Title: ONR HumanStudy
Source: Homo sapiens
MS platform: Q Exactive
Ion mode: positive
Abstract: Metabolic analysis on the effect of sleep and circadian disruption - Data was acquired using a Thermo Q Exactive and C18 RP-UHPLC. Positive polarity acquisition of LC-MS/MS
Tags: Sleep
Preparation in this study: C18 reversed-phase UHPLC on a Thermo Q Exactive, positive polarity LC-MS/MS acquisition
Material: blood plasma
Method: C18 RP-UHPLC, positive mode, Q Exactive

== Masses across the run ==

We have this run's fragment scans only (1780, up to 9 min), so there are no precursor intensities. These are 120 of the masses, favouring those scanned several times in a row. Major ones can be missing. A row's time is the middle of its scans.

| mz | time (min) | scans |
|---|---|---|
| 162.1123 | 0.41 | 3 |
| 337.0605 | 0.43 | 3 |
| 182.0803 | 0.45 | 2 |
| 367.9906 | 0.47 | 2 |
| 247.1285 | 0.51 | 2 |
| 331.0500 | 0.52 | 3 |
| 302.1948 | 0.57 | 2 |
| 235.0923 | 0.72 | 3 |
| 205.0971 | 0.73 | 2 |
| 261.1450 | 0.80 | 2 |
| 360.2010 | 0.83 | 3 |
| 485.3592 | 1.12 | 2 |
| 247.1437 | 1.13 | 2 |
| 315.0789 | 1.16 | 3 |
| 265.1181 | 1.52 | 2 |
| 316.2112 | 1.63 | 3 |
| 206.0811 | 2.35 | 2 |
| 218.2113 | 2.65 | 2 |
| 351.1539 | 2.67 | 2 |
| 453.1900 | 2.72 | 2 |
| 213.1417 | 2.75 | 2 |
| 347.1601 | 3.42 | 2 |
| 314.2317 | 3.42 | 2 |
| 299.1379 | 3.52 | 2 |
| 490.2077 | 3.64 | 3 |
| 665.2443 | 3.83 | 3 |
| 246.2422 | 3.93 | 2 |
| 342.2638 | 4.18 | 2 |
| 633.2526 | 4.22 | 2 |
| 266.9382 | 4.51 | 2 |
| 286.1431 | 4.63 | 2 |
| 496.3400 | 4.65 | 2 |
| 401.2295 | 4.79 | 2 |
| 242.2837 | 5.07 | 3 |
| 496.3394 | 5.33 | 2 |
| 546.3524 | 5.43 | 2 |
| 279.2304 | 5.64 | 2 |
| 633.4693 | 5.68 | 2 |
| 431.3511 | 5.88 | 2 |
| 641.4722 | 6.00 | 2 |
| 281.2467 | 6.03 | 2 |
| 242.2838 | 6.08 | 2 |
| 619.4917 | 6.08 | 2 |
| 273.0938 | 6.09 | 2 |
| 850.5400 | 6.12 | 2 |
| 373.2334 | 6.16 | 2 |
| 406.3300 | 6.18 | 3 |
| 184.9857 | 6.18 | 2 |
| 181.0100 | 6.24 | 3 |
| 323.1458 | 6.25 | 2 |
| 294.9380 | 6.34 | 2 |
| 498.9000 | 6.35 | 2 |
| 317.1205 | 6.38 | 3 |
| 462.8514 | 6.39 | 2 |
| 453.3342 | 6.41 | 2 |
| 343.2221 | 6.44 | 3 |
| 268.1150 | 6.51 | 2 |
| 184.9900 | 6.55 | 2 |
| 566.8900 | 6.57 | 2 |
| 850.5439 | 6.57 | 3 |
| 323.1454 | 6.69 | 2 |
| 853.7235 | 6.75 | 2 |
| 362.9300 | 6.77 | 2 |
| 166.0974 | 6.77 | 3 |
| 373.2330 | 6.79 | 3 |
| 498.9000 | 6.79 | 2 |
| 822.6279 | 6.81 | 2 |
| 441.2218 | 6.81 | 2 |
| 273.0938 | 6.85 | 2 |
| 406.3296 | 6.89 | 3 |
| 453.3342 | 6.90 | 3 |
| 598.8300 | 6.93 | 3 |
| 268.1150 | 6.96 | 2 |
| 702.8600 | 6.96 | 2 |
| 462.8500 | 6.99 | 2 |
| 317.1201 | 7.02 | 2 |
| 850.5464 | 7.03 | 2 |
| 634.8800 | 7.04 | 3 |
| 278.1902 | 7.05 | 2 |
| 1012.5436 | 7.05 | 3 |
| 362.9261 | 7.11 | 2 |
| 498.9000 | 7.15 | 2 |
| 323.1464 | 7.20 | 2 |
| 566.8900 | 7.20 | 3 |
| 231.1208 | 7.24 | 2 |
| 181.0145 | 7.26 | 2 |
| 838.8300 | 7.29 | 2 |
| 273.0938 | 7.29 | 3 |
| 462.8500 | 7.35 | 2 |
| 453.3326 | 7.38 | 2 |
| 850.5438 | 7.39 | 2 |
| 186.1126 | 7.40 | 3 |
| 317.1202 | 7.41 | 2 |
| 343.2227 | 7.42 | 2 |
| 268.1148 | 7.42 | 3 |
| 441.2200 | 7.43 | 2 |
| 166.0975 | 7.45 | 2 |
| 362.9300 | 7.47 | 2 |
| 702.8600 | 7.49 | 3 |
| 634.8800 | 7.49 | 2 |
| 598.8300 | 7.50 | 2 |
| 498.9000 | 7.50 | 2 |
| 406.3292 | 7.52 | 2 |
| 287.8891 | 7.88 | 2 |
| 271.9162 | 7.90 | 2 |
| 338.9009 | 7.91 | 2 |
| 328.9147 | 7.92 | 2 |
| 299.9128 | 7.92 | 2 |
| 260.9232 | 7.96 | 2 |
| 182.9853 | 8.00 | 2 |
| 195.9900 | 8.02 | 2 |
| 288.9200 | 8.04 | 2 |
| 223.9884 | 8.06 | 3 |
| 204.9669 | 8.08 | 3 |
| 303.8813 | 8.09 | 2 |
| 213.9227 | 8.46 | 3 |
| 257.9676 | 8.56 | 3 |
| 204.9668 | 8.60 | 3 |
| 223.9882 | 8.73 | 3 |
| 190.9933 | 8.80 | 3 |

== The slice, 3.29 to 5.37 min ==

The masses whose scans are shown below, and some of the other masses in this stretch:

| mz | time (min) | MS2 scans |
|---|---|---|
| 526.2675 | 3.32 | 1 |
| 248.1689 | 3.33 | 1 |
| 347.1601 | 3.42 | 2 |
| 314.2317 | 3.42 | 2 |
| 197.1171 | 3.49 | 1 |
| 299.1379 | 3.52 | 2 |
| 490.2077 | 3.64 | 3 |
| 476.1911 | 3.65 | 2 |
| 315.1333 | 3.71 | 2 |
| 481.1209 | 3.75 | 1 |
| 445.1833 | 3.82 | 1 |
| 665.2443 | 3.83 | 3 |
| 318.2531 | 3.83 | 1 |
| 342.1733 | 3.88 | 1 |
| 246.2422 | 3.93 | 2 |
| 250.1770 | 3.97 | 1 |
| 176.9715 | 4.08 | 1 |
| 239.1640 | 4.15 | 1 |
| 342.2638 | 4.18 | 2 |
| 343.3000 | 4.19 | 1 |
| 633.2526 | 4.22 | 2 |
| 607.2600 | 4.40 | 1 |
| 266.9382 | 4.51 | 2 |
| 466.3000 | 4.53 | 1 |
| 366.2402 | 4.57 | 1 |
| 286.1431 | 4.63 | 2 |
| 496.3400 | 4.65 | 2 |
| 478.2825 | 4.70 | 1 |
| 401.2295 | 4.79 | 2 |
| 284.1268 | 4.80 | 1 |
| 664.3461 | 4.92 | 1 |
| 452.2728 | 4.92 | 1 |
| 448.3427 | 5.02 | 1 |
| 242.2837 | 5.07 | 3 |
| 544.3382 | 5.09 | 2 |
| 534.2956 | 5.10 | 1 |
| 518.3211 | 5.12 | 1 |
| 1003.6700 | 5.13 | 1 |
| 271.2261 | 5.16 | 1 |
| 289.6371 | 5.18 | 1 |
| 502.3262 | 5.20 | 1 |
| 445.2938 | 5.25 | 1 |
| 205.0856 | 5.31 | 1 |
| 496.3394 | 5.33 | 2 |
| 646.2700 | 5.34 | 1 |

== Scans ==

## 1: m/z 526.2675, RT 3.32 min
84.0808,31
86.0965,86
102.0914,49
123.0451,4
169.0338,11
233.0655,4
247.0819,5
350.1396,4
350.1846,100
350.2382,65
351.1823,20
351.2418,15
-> By mass alone: 86.0965 C5H12N+, 84.0808 C5H10N+. Possible markers: 86.0965 (leucine or isoleucine immonium), 84.0808 (lysine or pipecolate immonium). Formula: undetermined. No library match.

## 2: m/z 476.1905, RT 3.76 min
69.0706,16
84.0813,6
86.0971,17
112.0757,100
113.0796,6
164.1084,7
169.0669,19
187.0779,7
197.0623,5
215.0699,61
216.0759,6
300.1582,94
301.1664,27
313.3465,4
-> Ion C24H30NO9+, likely [M+H]+ of C24H29NO9; structure open. (p = 0.85).
Assigned peaks: 300.1582 C18H22NO3+ (C6H8O6 lost) | 215.0699 C13H11O3+ | 112.0757 C6H10NO+ | 86.0971 C5H12N+ | 84.0813 C5H10N+ | 69.0706 C5H9+

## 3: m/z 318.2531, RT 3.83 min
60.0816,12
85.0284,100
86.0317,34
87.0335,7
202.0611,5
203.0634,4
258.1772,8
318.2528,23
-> By mass alone: 85.0284 C4H5O2+, 60.0816 C3H10N+. Possible markers: 85.0284 (the acylcarnitine marker). Formula: undetermined. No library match.

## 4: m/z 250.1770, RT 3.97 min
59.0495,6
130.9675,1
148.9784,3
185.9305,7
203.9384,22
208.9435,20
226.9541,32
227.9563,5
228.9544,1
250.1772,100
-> Reads as inorganic or metal-containing ion. (p = 0.80)

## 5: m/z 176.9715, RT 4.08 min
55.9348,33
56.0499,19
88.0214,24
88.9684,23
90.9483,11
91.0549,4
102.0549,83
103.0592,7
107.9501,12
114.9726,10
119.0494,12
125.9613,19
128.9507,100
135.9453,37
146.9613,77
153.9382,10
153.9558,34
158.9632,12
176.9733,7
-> Reads as inorganic or metal-containing ion. (p = 0.80)

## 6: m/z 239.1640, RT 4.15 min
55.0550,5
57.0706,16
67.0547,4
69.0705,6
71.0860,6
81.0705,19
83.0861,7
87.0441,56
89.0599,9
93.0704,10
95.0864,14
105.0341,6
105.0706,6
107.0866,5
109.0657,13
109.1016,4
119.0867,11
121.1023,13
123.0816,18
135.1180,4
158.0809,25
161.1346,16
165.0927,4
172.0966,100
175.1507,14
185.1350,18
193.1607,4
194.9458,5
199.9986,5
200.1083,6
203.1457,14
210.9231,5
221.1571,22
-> Ion formula C14H23O3+; adduct and structure open. A better scan would help confirm this.

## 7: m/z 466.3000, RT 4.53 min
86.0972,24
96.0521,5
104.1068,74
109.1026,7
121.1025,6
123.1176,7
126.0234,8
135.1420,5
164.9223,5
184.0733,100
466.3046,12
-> By mass alone: 123.1176 C9H15+, 104.1068 C5H14NO+, 86.0972 C5H12N+. Possible markers: 104.1068 (choline). Formula: undetermined. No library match.

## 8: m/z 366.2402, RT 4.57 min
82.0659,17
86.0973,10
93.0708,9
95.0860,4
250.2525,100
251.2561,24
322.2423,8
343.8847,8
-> Ion C17H37NO5P+, likely [M+H]+ of C17H36NO5P; structure open.

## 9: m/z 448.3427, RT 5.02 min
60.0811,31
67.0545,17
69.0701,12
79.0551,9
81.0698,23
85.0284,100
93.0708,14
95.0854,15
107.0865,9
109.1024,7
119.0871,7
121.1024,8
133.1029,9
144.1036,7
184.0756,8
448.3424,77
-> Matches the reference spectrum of CAR 20:4: C27H45NO4, ion [M+H]+. Belongs to acylcarnitine.
Assigned peaks: 448.3424 C27H46NO4+ precursor | 107.0865 C8H11+ | 95.0854 C7H11+ | 93.0708 C7H9+ | 85.0284 C4H5O2+ | 81.0698 C6H9+ | 79.0551 C6H7+ | 69.0701 C5H9+ | 67.0545 C5H7+ | 60.0811 C3H10N+

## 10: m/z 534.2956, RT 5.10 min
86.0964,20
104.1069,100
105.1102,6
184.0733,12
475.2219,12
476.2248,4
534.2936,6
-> Probably LPC 16:0, C24H50NO7P, as [M+K]+. (p = 0.83).
Assigned peaks: 534.2936 C24H50KNO7P+ precursor | 475.2219 C21H41KO7P+ (C3H9N lost) | 104.1069 C5H14NO+ | 86.0964 C5H12N+

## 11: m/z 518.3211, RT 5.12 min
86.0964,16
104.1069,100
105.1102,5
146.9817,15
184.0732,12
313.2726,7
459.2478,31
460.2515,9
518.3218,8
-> Appears at about the same time as scan 10, and together they fit one molecule, C24H50NO7P, as [M+K]+ there and [M+Na]+ here. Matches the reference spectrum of LPC 16:0: C24H50NO7P, ion [M+Na]+. Class: lysophosphatidylcholine.
Assigned peaks: 518.3218 C24H50NNaO7P+ precursor | 459.2478 C21H41NaO7P+ (C3H9N lost) | 313.2726 C19H37O3+ | 146.9817 C2H5NaO4P+ | 104.1069 C5H14NO+ | 86.0964 C5H12N+

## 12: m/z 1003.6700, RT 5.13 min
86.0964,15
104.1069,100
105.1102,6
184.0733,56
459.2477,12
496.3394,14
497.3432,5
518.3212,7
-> By mass alone: 104.1069 C5H14NO+, 86.0964 C5H12N+. Possible markers: 104.1069 (choline). Formula: undetermined. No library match.

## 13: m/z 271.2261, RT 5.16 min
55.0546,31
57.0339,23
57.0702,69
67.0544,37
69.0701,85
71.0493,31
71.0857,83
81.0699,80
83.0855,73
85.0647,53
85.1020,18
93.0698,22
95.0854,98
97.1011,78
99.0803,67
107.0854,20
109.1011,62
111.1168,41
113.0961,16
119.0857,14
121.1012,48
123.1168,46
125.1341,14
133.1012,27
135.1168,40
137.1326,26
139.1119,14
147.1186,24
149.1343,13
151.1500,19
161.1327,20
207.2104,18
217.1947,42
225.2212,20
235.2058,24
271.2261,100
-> Ion formula C16H31O3+; adduct and structure open. (p = 1.00). Likely class: Fatty Acyls.
Assigned peaks: 271.2261 C16H31O3+ precursor | 235.2058 C16H27O+ (2 H2O lost) | 225.2212 C15H29O+ (CH2O2 lost) | 217.1947 C16H25+ (3 H2O lost) | 207.2104 C15H27+ (CH2O2 + H2O lost) | 139.1119 C9H15O+ (C7H16O2 lost) | 137.1326 C10H17+ (C6H14O3 lost) | 135.1168 C10H15+ | 133.1012 C10H13+ | 123.1168 C9H15+ (C7H16O3 lost) | 121.1012 C9H13+ | 119.0857 C9H11+ | 113.0961 C7H13O+ (C9H18O2 lost) | 111.1168 C8H15+ (C8H16O3 lost) | 109.1011 C8H13+ (C8H18O3 lost) | 107.0854 C8H11+ | 99.0803 C6H11O+ (C10H20O2 lost) | 97.1011 C7H13+ (C9H18O3 lost) | 95.0854 C7H11+ (C9H20O3 lost) | 93.0698 C7H9+ | 85.1020 C6H13+ (C10H18O3 lost) | 85.0647 C5H9O+ (C11H22O2 lost) | 83.0855 C6H11+ (C10H20O3 lost) | 81.0699 C6H9+ (C10H22O3 lost) | 71.0857 C5H11+ | 71.0493 C4H7O+ | 69.0701 C5H9+ | 67.0544 C5H7+ | 57.0702 C4H9+ | 57.0339 C3H5O+ | 55.0546 C4H7+

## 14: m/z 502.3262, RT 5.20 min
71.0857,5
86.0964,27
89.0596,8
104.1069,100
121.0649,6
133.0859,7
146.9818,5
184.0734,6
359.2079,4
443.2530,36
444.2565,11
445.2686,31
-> Ion C24H50NNaO6P+, likely [M+Na]+ of C24H50NO6P; structure open. (p = 0.95). Likely class: Glycerophospholipids.
Assigned peaks: 445.2686 C21H43NaO6P+ (C3H7N lost) | 443.2530 C21H41NaO6P+ (C3H9N lost) | 146.9818 C2H5NaO4P+ | 121.0649 C8H9O+ | 104.1069 C5H14NO+ | 86.0964 C5H12N+ | 71.0857 C5H11+

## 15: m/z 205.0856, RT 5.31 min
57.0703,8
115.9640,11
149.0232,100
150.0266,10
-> Ion formula C12H13O3+; adduct and structure open. (p = 0.99).
Ranked candidates for C12H14O4 [M+H-H2O]+: Monobutyl phthalate, CCCCOC(=O)c1ccccc1C(=O)O, p=41% | not listed, p=59%
Assigned peaks: 149.0232 C8H5O3+ (C4H8 lost) | 57.0703 C4H9+ (C8H4O3 lost)

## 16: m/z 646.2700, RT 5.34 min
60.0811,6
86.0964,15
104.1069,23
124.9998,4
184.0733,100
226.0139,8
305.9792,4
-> By mass alone: 104.1069 C5H14NO+, 86.0964 C5H12N+, 60.0811 C3H10N+. Possible markers: 104.1069 (choline). Formula: undetermined. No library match.

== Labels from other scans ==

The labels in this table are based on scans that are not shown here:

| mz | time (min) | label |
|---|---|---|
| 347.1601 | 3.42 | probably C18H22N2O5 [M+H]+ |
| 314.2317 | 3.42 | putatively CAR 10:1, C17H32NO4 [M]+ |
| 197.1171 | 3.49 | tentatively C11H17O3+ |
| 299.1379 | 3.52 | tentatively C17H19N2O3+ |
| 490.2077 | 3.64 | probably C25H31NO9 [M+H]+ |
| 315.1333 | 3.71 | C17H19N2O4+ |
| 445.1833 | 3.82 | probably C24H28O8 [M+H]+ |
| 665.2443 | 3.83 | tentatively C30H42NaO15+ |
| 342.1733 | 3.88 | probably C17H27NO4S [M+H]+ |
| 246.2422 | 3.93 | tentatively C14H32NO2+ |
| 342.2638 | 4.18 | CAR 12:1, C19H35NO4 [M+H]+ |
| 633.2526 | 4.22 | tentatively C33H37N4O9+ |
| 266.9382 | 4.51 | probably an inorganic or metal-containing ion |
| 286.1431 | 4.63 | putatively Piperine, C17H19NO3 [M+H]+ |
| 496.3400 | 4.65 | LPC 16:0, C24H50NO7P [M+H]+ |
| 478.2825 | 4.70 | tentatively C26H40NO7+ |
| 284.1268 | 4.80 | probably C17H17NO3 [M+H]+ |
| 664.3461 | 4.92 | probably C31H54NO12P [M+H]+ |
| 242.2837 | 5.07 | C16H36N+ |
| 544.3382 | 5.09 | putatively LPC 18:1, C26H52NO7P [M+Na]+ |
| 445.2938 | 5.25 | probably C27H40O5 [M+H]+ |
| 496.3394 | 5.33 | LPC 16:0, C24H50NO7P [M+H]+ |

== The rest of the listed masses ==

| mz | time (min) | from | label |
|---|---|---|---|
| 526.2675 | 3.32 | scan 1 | unlabelled |
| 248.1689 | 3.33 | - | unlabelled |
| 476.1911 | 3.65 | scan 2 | probably C24H29NO9 [M+H]+ |
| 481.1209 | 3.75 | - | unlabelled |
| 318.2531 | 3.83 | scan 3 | unlabelled |
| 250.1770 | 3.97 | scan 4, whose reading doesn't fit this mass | unlabelled |
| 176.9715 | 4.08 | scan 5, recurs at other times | probably an inorganic or metal-containing ion (perhaps background, or a peak's tail) |
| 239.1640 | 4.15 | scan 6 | probably C14H23O3+ |
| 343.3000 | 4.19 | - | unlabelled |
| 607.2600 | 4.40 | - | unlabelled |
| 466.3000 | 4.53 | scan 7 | unlabelled |
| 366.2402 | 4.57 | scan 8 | probably C17H36NO5P [M+H]+ |
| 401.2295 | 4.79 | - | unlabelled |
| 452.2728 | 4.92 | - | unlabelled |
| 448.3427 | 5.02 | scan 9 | putatively CAR 20:4, C27H45NO4 [M+H]+ |
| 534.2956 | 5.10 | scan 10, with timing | probably [M+K]+ of the molecule that gives 518.3211 (putatively LPC 16:0) |
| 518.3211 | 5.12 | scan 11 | putatively LPC 16:0, C24H50NO7P [M+Na]+ |
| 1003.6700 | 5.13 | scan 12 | unlabelled |
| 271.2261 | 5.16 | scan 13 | C16H31O3+ |
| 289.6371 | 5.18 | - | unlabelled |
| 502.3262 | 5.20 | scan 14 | probably C24H50NO6P [M+Na]+ |
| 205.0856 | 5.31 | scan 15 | C12H13O3+ |
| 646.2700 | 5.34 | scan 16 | unlabelled |

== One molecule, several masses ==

- At 5.12 min, 2 masses probably come from one molecule, putatively LPC 16:0 (C24H50NO7P): 518.3211 [M+Na]+ and 534.2956 [M+K]+.